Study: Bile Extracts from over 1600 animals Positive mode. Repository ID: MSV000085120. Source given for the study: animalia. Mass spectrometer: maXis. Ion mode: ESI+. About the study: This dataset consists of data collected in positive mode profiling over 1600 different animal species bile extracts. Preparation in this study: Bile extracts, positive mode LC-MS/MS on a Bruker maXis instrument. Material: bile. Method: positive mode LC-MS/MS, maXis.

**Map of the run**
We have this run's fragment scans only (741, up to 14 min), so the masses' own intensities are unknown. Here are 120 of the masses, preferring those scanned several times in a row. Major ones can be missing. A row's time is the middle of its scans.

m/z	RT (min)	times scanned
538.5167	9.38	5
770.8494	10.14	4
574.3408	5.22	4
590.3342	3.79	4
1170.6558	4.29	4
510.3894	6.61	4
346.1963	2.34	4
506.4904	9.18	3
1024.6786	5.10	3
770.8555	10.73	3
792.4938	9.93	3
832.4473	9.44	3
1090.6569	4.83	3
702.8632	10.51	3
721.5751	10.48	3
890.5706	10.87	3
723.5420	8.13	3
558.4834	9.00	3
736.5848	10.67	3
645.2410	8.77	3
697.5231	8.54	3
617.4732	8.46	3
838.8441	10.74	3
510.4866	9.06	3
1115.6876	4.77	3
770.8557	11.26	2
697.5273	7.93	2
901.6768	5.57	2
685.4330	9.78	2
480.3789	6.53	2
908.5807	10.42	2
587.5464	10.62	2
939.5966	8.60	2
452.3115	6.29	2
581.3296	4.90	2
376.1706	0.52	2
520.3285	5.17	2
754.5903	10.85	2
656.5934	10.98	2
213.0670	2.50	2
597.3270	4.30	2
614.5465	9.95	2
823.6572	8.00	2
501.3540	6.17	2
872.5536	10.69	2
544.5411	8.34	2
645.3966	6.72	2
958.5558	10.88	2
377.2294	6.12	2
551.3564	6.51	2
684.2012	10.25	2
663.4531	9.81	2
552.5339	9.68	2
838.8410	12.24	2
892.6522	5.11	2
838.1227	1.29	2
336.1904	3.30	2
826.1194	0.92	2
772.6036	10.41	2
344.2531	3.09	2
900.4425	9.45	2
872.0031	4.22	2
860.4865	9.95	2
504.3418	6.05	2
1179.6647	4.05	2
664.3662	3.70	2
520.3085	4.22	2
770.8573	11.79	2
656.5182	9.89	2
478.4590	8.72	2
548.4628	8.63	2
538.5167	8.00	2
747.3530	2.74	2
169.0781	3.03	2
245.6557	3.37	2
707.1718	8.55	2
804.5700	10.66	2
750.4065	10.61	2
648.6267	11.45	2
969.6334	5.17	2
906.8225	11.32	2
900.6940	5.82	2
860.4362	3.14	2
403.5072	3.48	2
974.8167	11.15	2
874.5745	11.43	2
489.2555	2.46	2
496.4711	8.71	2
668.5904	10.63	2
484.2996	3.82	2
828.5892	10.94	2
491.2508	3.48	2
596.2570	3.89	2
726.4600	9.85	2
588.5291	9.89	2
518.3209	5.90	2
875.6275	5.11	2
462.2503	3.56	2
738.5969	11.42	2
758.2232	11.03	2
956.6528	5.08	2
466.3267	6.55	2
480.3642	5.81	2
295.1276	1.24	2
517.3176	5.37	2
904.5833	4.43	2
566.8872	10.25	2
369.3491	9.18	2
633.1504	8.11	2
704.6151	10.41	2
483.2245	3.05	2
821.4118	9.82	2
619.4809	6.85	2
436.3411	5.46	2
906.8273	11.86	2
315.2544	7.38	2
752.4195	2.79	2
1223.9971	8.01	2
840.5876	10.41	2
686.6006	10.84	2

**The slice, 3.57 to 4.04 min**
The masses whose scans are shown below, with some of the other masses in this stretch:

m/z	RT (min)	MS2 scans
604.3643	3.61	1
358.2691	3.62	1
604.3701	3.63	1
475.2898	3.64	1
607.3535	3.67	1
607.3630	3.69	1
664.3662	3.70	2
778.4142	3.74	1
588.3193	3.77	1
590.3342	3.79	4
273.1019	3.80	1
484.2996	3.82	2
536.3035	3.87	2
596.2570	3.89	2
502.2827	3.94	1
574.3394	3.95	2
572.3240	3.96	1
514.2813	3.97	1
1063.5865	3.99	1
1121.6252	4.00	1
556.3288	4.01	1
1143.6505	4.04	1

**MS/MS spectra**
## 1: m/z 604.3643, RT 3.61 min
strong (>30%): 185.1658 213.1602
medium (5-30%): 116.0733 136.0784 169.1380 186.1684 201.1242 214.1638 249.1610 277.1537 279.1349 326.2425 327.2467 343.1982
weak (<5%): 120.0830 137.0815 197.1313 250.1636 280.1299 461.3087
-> C31H50N5O7+; most likely C31H49N5O7 as [M+H]+. No structure assigned. Likely class: Polypeptides.
Fragment ions: m/z 343.1982 C15H27N4O5+; m/z 280.1299 C13H18N3O4+; m/z 279.1349 C14H19N2O4+; m/z 249.1610 C14H21N2O2+; m/z 213.1602 C11H21N2O2+; m/z 201.1242 C9H17N2O3+; m/z 185.1658 C10H21N2O+; m/z 120.0830 C8H10N+

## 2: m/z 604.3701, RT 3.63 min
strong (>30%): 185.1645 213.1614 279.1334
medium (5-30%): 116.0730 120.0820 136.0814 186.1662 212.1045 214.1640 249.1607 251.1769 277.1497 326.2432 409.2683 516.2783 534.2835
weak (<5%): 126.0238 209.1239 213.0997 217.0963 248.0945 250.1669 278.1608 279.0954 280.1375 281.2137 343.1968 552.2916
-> C31H50N5O7+; most likely C31H49N5O7 as [M+H]+. No structure assigned. Likely class: Polypeptides.
Fragment ions: m/z 516.2783 C26H38N5O6+ loss of C5H12O; m/z 343.1968 C15H27N4O5+; m/z 277.1497 C10H21N4O5+; m/z 251.1769 C14H23N2O2+; m/z 249.1607 C14H21N2O2+; m/z 213.1614 C11H21N2O2+; m/z 212.1045 C9H14N3O3+; m/z 185.1645 C10H21N2O+; m/z 120.0820 C8H10N+

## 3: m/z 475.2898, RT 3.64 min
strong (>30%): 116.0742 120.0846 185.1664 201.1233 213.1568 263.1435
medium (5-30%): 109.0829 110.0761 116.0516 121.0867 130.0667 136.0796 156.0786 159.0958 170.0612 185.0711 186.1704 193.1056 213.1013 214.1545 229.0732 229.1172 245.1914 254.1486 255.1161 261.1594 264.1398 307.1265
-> The ion is C25H39N4O5+. This scan alone may not settle the call. Some main peaks are unassigned, so the spectrum may be mixed.

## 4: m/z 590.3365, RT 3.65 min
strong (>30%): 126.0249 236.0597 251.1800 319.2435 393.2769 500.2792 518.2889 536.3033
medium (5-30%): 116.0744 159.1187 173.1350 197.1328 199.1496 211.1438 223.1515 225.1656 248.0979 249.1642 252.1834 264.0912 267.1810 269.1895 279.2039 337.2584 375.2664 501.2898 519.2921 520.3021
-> Ion formula probably C29H52NO9S+. This ion alone may not settle the call.
Fragment ions: m/z 536.3033 C29H46NO6S+ loss of 3 H2O; m/z 518.2889 C29H44NO5S+; m/z 501.2898 C26H45O7S+ loss of C3H7NO2; m/z 500.2792 C29H42NO4S+; m/z 393.2769 C27H37O2+; m/z 375.2664 C27H35O+; m/z 269.1895 C19H25O+; m/z 264.0912 C10H18NO5S+; m/z 251.1800 C19H23+; m/z 249.1642 C19H21+; m/z 248.0979 C10H18NO4S+; m/z 236.0597 C8H14NO5S+; m/z 223.1515 C14H23S+; m/z 199.1496 C15H19+; m/z 197.1328 C15H17+; m/z 159.1187 C12H15+

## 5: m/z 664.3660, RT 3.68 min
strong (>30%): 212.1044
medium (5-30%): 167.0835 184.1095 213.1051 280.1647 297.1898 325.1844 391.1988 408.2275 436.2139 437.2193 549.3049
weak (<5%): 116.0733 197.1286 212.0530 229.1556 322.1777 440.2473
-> Ion formula probably C34H51N5NaO7+. This ion alone may not settle the call.

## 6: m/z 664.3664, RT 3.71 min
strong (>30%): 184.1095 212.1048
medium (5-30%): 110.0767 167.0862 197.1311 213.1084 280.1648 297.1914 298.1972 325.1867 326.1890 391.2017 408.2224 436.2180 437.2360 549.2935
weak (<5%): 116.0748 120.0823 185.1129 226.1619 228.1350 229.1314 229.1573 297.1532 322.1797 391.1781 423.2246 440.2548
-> Ion formula probably C34H51N5NaO7+. This ion alone may not settle the call.
Fragment ions: m/z 167.0862 C13H11+

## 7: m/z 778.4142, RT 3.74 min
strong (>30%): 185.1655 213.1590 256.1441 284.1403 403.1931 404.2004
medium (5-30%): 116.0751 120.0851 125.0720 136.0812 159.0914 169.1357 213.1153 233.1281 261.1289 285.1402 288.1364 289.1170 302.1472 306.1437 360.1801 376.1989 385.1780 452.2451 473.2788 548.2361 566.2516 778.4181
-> [M+H]+ of C40H55N7O9; a weak lead is CCC(C)C(N)C(=O)NC(C(=O)NC(Cc1ccc(O)cc1)C(=O)N1CCCC1C(=O)NC(Cc1c[nH]c2ccccc12)C(=O)NC(C(=O)O)C(C)O)C(C)C or something close to it.
Structure candidates for C40H55N7O9 [M+H]+, most likely first: CCC(C)C(N)C(=O)NC(C(=O)NC(Cc1ccc(O)cc1)C(=O)N1CCCC1C(=O)NC(Cc1c[nH]c2ccccc12)C(=O)NC(C(=O)O)C(C)O)C(C)C 23%; something else 77%
Fragment ions: m/z 778.4181 C40H56N7O9+ precursor; m/z 566.2516 C30H36N3O8+; m/z 284.1403 C16H18N3O2+; m/z 233.1281 C13H17N2O2+; m/z 185.1655 C10H21N2O+; m/z 169.1357 C9H17N2O+; m/z 159.0914 C10H11N2+; m/z 125.0720 C6H9N2O+

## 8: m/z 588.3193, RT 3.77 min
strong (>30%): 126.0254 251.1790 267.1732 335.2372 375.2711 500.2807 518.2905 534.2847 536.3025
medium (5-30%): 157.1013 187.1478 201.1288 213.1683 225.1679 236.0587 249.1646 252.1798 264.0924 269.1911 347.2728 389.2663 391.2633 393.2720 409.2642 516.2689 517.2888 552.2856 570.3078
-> Ion formula probably C29H50NO9S+. This scan alone may not settle the call.
Fragment ions: m/z 570.3078 C29H48NO8S+ loss of H2O; m/z 534.2847 C29H44NO6S+ loss of 3 H2O; m/z 517.2888 C26H45O8S+ loss of C3H5NO; m/z 516.2689 C25H42NO8S+ loss of C4H8O; m/z 389.2663 C24H37O4+; m/z 347.2728 C26H35+; m/z 267.1732 C19H23O+; m/z 264.0924 C10H18NO5S+; m/z 251.1790 C19H23+; m/z 249.1646 C19H21+; m/z 225.1679 C14H25S+; m/z 213.1683 C13H25S+; m/z 201.1288 C14H17O+; m/z 187.1478 C14H19+; m/z 157.1013 C12H13+

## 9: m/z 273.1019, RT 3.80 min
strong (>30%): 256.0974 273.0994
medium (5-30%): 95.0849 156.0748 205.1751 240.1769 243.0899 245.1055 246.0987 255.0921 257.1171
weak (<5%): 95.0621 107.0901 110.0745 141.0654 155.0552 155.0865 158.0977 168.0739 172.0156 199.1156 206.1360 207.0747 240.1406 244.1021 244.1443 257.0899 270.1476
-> Losses from the precursor: H2O to 255.0921. Formula candidates: C18H13N2O+ 0.62. Top candidate: [M+H]+ of C18H12N2O. If C18H13N2O+: assigned product ions: 255.0921 C18H11N2+, 245.1055 C17H13N2+, 243.0899 C17H11N2+.

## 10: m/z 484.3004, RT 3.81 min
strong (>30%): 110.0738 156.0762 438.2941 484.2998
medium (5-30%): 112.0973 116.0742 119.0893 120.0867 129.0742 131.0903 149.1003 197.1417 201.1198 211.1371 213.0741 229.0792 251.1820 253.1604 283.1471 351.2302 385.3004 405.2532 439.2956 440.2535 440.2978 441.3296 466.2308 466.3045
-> Losses from the precursor: CH2O2 to 438.2941. Formula candidates: C28H42N3O2S+ 0.09.

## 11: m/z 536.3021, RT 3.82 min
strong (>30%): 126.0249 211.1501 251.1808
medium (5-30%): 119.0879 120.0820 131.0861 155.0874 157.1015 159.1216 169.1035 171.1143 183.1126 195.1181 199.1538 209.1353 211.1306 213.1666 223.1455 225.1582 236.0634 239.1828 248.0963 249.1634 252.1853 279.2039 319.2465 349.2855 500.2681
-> Ion formula probably C29H46NO6S+.
Fragment ions: m/z 249.1634 C19H21+; m/z 248.0963 C10H18NO4S+; m/z 199.1538 C12H23S+; m/z 195.1181 C15H15+; m/z 159.1216 C9H19S+; m/z 157.1015 C12H13+; m/z 155.0874 C12H11+; m/z 131.0861 C10H11+; m/z 120.0820 C8H10N+; m/z 119.0879 C6H15S+

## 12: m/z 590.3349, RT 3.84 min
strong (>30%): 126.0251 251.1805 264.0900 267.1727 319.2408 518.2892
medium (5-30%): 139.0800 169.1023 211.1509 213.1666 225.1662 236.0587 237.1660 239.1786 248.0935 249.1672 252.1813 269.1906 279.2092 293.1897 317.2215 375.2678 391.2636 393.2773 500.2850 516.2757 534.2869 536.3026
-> C29H52NO9S+; most likely C29H51NO9S as [M+H]+. No structure assigned. This scan alone may not settle the call.
Fragment ions: m/z 536.3026 C29H46NO6S+ loss of 3 H2O; m/z 518.2892 C29H44NO5S+; m/z 393.2773 C27H37O2+; m/z 375.2678 C27H35O+; m/z 319.2408 C24H31+; m/z 293.1897 C21H25O+; m/z 279.2092 C21H27+; m/z 269.1906 C19H25O+; m/z 267.1727 C19H23O+; m/z 251.1805 C19H23+; m/z 239.1786 C18H23+; m/z 169.1023 C13H13+

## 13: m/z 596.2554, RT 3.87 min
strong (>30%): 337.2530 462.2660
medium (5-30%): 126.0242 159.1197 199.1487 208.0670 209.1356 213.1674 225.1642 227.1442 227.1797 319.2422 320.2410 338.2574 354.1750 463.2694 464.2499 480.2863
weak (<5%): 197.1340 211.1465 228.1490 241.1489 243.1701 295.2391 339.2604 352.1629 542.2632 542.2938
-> [M+H]+ of C26H45NO10S2; a weak lead is 3-Sulfocholyltaurine, CC(CCC(=O)NCCS(=O)(=O)O)C1CCC2C3C(O)CC4CC(OS(=O)(=O)O)CCC4(C)C3CC(O)C12C or something close to it. Likely class: Steroids and steroid derivatives.
Structure candidates for C26H45NO10S2 [M+H]+, most likely first: 3-Sulfocholyltaurine, CC(CCC(=O)NCCS(=O)(=O)O)C1CCC2C3C(O)CC4CC(OS(=O)(=O)O)CCC4(C)C3CC(O)C12C 40%; CC(CCC(=O)NCCS(=O)(=O)O)C1CCC2C3C(OS(=O)(=O)O)CC4CC(O)CCC4(C)C3CC(O)C12C 13%; CC(CCC(=O)NCCS(=O)(=O)O)C1CCC2C3C(OS(=O)(=O)O)C(O)C4CC(O)CCC4(C)C3CCC12C 6%; something else 41%
Fragment ions: m/z 319.2422 C24H31+; m/z 227.1797 C17H23+; m/z 227.1442 C16H19O+; m/z 225.1642 C17H21+; m/z 213.1674 C13H25S+; m/z 211.1465 C16H19+; m/z 199.1487 C15H19+; m/z 197.1340 C15H17+; m/z 159.1197 C9H19S+; m/z 126.0242 C2H8NO3S+

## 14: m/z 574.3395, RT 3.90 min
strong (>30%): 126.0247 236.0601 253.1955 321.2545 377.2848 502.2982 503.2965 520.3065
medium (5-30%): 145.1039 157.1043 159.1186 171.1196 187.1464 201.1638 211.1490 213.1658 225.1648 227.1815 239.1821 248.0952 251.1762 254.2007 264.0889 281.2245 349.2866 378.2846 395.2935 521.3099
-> Level 2: C29H51NO8S | [M+H]+ | CC(CCC(O)C(C)C(=O)NCCS(=O)(=O)O)C1CCC2C3C(O)CC4CC(O)CCC4(C)C3CC(O)C12C.
Fragment ions: m/z 520.3065 C29H46NO5S+ loss of 3 H2O; m/z 502.2982 C29H44NO4S+; m/z 395.2935 C27H39O2+; m/z 349.2866 C26H37+; m/z 281.2245 C21H29+; m/z 253.1955 C19H25+; m/z 236.0601 C8H14NO5S+; m/z 225.1648 C17H21+; m/z 211.1490 C16H19+; m/z 201.1638 C15H21+; m/z 171.1196 C10H19S+; m/z 159.1186 C12H15+; m/z 145.1039 C8H17S+

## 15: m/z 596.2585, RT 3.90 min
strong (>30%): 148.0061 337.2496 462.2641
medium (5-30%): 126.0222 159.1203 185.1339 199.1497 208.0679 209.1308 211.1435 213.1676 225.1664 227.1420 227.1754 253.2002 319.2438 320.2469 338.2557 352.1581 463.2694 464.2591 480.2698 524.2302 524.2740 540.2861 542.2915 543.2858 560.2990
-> [M+H]+ of C26H45NO10S2; a weak lead is 3-Sulfocholyltaurine, CC(CCC(=O)NCCS(=O)(=O)O)C1CCC2C3C(O)CC4CC(OS(=O)(=O)O)CCC4(C)C3CC(O)C12C or something close to it. Likely class: Steroids and steroid derivatives.
Structure candidates for C26H45NO10S2 [M+H]+, most likely first: 3-Sulfocholyltaurine, CC(CCC(=O)NCCS(=O)(=O)O)C1CCC2C3C(O)CC4CC(OS(=O)(=O)O)CCC4(C)C3CC(O)C12C 40%; CC(CCC(=O)NCCS(=O)(=O)O)C1CCC2C3C(OS(=O)(=O)O)CC4CC(O)CCC4(C)C3CC(O)C12C 13%; CC(CCC(=O)NCCS(=O)(=O)O)C1CCC2C3C(OS(=O)(=O)O)C(O)C4CC(O)CCC4(C)C3CCC12C 6%; something else 41%
Fragment ions: m/z 524.2740 C24H46NO7S2+ loss of C2O3; m/z 480.2698 C22H42NO8S+; m/z 337.2496 C24H33O+; m/z 253.2002 C16H29S+; m/z 227.1420 C16H19O+; m/z 213.1676 C13H25S+; m/z 209.1308 C16H17+; m/z 199.1497 C15H19+; m/z 185.1339 C14H17+; m/z 159.1203 C9H19S+; m/z 148.0061 C4H6NO3S+; m/z 126.0222 C2H8NO3S+

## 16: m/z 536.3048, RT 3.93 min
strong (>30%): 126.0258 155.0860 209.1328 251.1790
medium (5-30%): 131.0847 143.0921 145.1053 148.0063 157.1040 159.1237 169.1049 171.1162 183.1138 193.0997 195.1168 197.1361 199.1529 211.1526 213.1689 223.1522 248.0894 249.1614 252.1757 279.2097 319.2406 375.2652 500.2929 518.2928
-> Ion formula probably C29H46NO6S+.
Fragment ions: m/z 518.2928 C29H44NO5S+ loss of H2O; m/z 375.2652 C27H35O+; m/z 319.2406 C24H31+; m/z 279.2097 C21H27+; m/z 252.1757 C18H22N+; m/z 251.1790 C19H23+; m/z 213.1689 C13H25S+; m/z 211.1526 C13H23S+; m/z 209.1328 C16H17+; m/z 199.1529 C12H23S+; m/z 197.1361 C12H21S+; m/z 195.1168 C15H15+; m/z 193.0997 C15H13+; m/z 171.1162 C13H15+; m/z 169.1049 C10H17S+; m/z 157.1040 C9H17S+; m/z 155.0860 C12H11+; m/z 148.0063 C4H6NO3S+; m/z 145.1053 C8H17S+; m/z 131.0847 C10H11+

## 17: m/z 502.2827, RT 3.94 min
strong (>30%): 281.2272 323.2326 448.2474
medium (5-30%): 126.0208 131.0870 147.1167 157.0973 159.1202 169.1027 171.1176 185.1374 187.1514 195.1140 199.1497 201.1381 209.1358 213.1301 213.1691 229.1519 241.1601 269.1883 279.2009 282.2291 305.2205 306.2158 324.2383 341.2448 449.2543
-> [M+H]+ of C25H43NO7S; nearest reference CC(CC(=O)NCCS(=O)(=O)O)C1CCC2C3C(O)CC4CC(O)CCC4(C)C3CC(O)C12C, or a close isomer.
Fragment ions: m/z 449.2543 C22H41O7S+ loss of C3H3N; m/z 341.2448 C23H33O2+; m/z 187.1514 C11H23S+; m/z 185.1374 C11H21S+; m/z 171.1176 C13H15+; m/z 169.1027 C13H13+; m/z 159.1202 C9H19S+; m/z 147.1167 C11H15+

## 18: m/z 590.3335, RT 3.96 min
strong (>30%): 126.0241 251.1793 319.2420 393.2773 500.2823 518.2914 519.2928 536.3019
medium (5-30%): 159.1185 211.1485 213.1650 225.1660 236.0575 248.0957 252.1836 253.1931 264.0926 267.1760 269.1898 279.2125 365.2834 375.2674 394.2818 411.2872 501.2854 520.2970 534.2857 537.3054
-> C29H52NO9S+; most likely C29H51NO9S as [M+H]+. No structure assigned. This scan alone may not settle the call.
Fragment ions: m/z 536.3019 C29H46NO6S+ loss of 3 H2O; m/z 518.2914 C29H44NO5S+; m/z 411.2872 C27H39O3+; m/z 393.2773 C27H37O2+; m/z 375.2674 C27H35O+; m/z 365.2834 C26H37O+; m/z 319.2420 C24H31+; m/z 269.1898 C19H25O+; m/z 264.0926 C10H18NO5S+; m/z 253.1931 C19H25+; m/z 251.1793 C19H23+; m/z 248.0957 C10H18NO4S+; m/z 213.1650 C16H21+; m/z 211.1485 C16H19+; m/z 159.1185 C12H15+; m/z 126.0241 C2H8NO3S+

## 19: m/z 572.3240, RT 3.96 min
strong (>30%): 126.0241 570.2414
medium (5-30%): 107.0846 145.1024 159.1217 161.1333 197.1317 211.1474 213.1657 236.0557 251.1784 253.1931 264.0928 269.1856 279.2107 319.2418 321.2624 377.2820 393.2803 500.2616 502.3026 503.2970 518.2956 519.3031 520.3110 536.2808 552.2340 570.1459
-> The ion is C29H50NO8S+.
Fragment ions: m/z 519.3031 C26H47O8S+ loss of C3H3N; m/z 518.2956 C29H44NO5S+ loss of 3 H2O; m/z 503.2970 C29H43O7+; m/z 377.2820 C27H37O+; m/z 279.2107 C21H27+; m/z 264.0928 C10H18NO5S+; m/z 253.1931 C19H25+; m/z 251.1784 C19H23+; m/z 211.1474 C16H19+; m/z 197.1317 C15H17+; m/z 161.1333 C12H17+; m/z 159.1217 C9H19S+; m/z 145.1024 C11H13+; m/z 126.0241 C2H8NO3S+; m/z 107.0846 C8H11+

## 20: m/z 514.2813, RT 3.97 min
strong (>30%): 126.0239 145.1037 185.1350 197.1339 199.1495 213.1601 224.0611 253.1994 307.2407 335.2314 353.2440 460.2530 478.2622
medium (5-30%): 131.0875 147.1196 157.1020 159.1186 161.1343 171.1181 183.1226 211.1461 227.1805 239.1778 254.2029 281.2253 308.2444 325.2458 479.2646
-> The ion is C26H44NO7S+.
Fragment ions: m/z 478.2622 C26H40NO5S+ loss of 2 H2O; m/z 460.2530 C26H38NO4S+ loss of 3 H2O; m/z 307.2407 C23H31+; m/z 281.2253 C21H29+; m/z 253.1994 C16H29S+; m/z 239.1778 C18H23+; m/z 227.1805 C17H23+; m/z 224.0611 C7H14NO5S+; m/z 199.1495 C15H19+; m/z 197.1339 C15H17+; m/z 183.1226 C11H19S+; m/z 171.1181 C13H15+; m/z 161.1343 C12H17+; m/z 159.1186 C12H15+; m/z 157.1020 C12H13+; m/z 147.1196 C8H19S+; m/z 145.1037 C8H17S+; m/z 126.0239 C2H8NO3S+

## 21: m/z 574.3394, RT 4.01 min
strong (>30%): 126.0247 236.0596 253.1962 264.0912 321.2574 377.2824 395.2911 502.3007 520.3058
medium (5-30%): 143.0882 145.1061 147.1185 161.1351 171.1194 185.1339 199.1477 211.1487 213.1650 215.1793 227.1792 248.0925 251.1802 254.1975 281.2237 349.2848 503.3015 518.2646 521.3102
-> The ion is C29H52NO8S+.
Fragment ions: m/z 520.3058 C29H46NO5S+ loss of 3 H2O; m/z 502.3007 C29H44NO4S+; m/z 377.2824 C27H37O+; m/z 264.0912 C10H18NO5S+; m/z 251.1802 C19H23+; m/z 248.0925 C13H14NO4+; m/z 236.0596 C8H14NO5S+; m/z 227.1792 C17H23+; m/z 215.1793 C16H23+; m/z 213.1650 C16H21+; m/z 211.1487 C16H19+; m/z 199.1477 C15H19+; m/z 185.1339 C14H17+; m/z 161.1351 C9H21S+; m/z 147.1185 C11H15+; m/z 145.1061 C8H17S+; m/z 143.0882 C8H15S+

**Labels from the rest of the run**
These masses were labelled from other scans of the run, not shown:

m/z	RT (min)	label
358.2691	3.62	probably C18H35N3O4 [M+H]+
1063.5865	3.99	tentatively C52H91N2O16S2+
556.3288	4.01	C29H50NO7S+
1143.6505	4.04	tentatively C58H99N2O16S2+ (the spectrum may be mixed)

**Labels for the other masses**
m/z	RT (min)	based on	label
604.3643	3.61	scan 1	probably C31H49N5O7 [M+H]+
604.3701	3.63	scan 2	probably C31H49N5O7 [M+H]+
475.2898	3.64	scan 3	probably C25H39N4O5+ (the spectrum may be mixed)
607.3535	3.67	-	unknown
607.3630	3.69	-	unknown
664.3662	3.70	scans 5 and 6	tentatively C34H51N5NaO7+
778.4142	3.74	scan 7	tentatively CCC(C)C(N)C(=O)NC(C(=O)NC(Cc1ccc(O)cc1)C(=O)N1CCCC1C(=O)NC(Cc1c[nH]c2ccccc12)C(=O)NC(C(=O)O)C(C)O)C(C)C or an isomer, C40H55N7O9 [M+H]+
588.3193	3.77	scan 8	tentatively C29H50NO9S+
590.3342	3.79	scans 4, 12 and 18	probably C29H51NO9S [M+H]+
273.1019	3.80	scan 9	unknown
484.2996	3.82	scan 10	unknown
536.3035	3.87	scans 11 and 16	tentatively C29H46NO6S+
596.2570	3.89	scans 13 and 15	tentatively 3-Sulfocholyltaurine or an isomer, C26H45NO10S2 [M+H]+
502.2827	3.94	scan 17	tentatively CC(CC(=O)NCCS(=O)(=O)O)C1CCC2C3C(O)CC4CC(O)CCC4(C)C3CC(O)C12C or an isomer, C25H43NO7S [M+H]+
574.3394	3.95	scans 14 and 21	putatively CC(CCC(O)C(C)C(=O)NCCS(=O)(=O)O)C1CCC2C3C(O)CC4CC(O)CCC4(C)C3CC(O)C12C, C29H51NO8S [M+H]+
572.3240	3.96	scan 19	C29H50NO8S+
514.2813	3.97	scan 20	C26H44NO7S+
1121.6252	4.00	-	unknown